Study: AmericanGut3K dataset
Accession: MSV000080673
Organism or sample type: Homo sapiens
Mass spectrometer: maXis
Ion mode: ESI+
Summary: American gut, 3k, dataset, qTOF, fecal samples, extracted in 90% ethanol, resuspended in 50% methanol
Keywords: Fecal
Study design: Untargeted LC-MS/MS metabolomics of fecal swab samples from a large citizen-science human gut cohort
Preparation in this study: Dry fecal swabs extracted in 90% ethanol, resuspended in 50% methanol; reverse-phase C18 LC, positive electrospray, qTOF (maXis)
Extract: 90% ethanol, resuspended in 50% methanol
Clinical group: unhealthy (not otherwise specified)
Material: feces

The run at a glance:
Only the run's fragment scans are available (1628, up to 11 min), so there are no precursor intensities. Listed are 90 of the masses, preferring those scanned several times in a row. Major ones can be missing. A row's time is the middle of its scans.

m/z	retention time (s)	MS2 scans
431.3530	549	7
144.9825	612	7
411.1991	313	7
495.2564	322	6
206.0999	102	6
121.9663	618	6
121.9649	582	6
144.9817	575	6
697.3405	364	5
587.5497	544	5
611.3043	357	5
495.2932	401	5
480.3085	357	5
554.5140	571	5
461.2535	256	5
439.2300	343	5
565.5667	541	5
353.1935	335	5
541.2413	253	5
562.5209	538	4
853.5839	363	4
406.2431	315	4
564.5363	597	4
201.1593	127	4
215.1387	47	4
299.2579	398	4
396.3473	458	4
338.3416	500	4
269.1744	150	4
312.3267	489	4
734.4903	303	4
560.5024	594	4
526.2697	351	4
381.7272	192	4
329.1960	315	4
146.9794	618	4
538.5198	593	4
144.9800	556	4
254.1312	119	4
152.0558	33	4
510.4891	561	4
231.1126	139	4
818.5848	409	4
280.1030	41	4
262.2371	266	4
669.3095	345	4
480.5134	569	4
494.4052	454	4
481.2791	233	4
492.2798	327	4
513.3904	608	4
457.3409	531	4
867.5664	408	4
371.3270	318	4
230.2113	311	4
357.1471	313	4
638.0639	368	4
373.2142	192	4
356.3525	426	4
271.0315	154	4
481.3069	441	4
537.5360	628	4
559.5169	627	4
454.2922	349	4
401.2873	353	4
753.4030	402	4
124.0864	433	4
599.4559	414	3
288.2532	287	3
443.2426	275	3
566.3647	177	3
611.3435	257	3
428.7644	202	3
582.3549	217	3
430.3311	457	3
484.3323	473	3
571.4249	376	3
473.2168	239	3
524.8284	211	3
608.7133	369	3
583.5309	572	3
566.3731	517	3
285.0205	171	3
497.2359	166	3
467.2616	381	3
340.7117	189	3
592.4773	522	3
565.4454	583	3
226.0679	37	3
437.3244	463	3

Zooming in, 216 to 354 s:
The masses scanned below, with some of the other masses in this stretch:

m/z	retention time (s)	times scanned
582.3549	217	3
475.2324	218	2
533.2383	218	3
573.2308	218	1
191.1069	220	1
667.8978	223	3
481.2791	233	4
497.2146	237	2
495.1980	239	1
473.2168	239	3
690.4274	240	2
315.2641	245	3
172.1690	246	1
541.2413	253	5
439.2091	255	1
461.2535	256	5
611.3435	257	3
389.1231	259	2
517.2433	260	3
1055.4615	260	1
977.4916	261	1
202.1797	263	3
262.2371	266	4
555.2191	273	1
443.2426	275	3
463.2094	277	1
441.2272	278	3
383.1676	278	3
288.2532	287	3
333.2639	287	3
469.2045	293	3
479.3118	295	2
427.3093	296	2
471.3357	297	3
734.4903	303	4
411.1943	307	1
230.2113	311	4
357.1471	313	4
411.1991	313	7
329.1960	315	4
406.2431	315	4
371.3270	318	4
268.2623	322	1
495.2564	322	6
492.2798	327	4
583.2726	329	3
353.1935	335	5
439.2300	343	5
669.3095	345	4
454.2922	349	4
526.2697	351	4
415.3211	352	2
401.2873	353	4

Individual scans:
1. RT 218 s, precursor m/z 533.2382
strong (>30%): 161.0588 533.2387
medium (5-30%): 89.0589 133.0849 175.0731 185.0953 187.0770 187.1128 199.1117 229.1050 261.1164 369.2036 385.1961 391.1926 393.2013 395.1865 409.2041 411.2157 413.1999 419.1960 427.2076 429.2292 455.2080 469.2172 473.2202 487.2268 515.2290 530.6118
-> Tentative composition C28H37O10+. This scan alone may not settle the call.

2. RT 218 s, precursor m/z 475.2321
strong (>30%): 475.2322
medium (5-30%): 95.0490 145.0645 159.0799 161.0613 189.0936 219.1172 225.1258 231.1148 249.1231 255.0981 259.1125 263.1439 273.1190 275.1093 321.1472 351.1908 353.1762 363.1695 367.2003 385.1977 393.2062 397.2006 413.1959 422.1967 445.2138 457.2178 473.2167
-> Tentative composition C26H35O8+.

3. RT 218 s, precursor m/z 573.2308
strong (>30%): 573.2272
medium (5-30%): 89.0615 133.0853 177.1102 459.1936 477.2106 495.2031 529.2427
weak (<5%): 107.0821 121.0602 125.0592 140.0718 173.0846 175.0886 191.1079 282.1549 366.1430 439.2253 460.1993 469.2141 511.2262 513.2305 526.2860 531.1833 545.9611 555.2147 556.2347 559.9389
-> Precursor loses C3H6 to 531.1833. By mass alone: 133.0853 C6H13O3+, 125.0592 C7H9O2+. Commonly read as 133.0853 (polyethylene glycol unit), though other structures fit.

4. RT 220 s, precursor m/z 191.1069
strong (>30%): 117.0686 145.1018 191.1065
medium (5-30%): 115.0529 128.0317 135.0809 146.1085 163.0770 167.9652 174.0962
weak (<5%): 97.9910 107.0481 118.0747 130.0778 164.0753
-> The ion is C12H15O2+. This scan alone may not settle the call.

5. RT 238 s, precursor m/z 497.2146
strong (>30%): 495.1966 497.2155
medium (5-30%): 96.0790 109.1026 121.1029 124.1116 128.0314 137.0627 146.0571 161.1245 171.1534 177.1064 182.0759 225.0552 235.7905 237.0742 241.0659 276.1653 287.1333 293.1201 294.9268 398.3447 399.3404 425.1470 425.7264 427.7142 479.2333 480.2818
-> Tentative composition C26H34NaO8+. Another ion of the same compound would help confirm this.

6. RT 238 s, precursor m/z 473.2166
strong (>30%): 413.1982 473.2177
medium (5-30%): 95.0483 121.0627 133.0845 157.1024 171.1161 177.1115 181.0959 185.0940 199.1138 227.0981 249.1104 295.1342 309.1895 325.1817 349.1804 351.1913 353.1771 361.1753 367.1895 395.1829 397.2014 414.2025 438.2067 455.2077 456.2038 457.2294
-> Tentative composition C26H33O8+. This scan alone may not settle the call.

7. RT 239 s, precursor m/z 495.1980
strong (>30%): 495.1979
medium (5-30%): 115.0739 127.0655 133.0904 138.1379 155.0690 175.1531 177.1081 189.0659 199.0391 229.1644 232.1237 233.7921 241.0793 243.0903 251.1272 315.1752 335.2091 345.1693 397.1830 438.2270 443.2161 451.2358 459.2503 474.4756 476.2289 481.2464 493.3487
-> Tentative composition C26H32NaO8+. Another ion of the same compound would help confirm this.

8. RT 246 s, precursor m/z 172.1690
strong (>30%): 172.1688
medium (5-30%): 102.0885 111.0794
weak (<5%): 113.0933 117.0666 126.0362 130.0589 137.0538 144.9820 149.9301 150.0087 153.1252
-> Tentative composition C10H22NO+. This scan alone may not settle the call.

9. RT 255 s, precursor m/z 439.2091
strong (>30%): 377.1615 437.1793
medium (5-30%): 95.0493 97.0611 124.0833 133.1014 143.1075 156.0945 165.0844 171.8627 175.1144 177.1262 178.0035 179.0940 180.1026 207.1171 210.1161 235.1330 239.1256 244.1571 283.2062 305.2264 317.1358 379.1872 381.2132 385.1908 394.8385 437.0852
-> Tentative composition C26H31O6+. May be an in-source fragment. Much of the strong signal is not assigned to this ion.

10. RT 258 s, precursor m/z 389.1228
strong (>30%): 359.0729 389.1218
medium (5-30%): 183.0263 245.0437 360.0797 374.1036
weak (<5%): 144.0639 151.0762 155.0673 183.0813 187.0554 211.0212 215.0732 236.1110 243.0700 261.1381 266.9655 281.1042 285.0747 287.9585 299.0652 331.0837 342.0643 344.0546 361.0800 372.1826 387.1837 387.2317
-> C20H21O8+; most likely C20H20O8 as [M+H]+. No structure assigned.

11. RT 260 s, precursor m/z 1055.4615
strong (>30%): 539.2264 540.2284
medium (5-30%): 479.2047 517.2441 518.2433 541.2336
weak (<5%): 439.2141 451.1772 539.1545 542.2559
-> The ion is C56H72NaO18+. Another ion of the same compound would help confirm this. Much of the strong signal is not assigned to this ion.

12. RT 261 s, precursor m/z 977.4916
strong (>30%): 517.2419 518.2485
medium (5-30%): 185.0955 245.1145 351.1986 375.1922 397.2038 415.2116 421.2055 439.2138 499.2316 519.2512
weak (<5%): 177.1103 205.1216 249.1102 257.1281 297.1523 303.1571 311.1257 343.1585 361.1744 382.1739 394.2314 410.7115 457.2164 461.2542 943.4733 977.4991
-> Tentative composition C56H65N8O8+. Confidence 0.59.
Assigned peaks: 185.0955 C13H13O+; 205.1216 C13H17O2+; 245.1145 C11H13N6O+; 397.2038 C13H29N6O8+; 439.2138 C32H27N2+; 461.2542 C27H33N4O3+; 977.4991 C56H65N8O8+ precursor

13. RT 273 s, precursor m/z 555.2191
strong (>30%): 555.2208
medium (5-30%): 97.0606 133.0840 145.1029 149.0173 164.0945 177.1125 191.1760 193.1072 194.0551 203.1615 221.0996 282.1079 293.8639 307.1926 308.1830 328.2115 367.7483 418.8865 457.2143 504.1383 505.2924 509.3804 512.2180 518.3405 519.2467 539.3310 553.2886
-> Tentative composition C28H36NaO10+. Another ion of the same compound would help confirm this.

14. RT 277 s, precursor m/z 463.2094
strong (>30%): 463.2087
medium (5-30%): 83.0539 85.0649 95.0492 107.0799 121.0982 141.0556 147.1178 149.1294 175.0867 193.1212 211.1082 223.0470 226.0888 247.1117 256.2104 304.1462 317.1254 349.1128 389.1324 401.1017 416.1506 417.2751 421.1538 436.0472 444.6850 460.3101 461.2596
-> Tentative composition C26H32NaO6+. Another ion of the same compound would help confirm this.

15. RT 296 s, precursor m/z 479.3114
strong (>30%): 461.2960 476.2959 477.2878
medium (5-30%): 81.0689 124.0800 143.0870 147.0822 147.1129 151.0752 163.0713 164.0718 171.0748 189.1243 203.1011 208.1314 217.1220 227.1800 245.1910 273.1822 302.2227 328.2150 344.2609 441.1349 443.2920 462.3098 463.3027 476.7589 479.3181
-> Tentative composition C26H43N2O6+.

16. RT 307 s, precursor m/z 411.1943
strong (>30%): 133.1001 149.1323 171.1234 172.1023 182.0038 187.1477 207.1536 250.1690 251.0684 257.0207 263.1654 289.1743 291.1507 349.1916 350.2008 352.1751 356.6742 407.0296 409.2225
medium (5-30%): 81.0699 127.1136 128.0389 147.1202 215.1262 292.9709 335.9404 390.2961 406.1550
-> By mass alone: 171.1234 C7H15N4O+, 149.1323 C11H17+, 133.1001 C10H13+, 81.0699 C6H9+.

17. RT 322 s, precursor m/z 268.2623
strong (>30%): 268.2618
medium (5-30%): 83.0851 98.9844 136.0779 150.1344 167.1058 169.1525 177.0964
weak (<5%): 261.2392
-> Tentative composition C17H34NO+. This scan alone may not settle the call.

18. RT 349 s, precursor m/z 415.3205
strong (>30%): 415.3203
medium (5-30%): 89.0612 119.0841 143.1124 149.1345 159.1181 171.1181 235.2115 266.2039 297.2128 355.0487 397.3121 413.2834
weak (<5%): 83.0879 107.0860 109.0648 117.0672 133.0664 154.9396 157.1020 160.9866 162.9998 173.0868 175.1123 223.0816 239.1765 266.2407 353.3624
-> Tentative composition C27H43O3+.

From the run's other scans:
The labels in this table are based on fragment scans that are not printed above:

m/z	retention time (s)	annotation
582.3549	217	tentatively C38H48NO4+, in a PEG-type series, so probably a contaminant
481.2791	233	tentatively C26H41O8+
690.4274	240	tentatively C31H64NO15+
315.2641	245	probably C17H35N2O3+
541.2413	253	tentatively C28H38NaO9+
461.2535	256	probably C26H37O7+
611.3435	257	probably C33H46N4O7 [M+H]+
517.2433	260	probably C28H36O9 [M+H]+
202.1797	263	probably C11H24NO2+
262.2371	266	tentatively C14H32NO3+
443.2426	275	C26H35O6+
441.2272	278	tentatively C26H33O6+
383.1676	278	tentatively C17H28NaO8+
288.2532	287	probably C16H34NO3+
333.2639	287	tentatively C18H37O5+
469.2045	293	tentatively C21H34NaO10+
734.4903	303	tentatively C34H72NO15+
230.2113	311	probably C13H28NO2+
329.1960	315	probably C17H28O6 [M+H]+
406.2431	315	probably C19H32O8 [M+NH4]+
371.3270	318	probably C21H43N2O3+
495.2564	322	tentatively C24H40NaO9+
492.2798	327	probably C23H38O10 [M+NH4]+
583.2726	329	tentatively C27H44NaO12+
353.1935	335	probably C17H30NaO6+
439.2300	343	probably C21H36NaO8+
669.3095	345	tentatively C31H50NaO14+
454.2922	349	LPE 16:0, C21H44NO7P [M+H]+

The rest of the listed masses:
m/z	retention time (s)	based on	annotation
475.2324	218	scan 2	tentatively C26H35O8+
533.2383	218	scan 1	tentatively C28H37O10+
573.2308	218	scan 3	unlabelled
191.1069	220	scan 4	probably C12H15O2+
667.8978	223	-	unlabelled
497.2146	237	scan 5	tentatively C26H34NaO8+
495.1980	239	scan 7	tentatively C26H32NaO8+
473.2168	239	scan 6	tentatively C26H33O8+
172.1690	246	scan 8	tentatively C10H22NO+
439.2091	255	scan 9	tentatively C26H31O6+ (the spectrum may be mixed)
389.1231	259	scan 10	probably C20H20O8 [M+H]+
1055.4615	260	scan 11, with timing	probably [2M+Na]+ of the molecule that gives 517.2433 (C28H36O9)
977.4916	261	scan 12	tentatively C56H65N8O8+
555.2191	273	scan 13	tentatively C28H36NaO10+
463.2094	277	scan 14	tentatively C26H32NaO6+
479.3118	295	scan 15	tentatively C26H43N2O6+
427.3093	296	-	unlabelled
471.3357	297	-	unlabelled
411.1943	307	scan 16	unlabelled
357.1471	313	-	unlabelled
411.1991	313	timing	probably [M+Na]+ of the molecule that gives 406.2431 (C19H32O8)
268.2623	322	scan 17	tentatively C17H34NO+
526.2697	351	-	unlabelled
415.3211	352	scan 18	tentatively C27H43O3+
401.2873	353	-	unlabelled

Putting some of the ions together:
- At 260 s, 2 masses probably come from one molecule, C28H36O9: 517.2433 [M+H]+ and 1055.4615 [2M+Na]+.
- At 315 s, 2 masses probably come from one molecule, C19H32O8: 406.2431 [M+NH4]+ and 411.1991 [M+Na]+.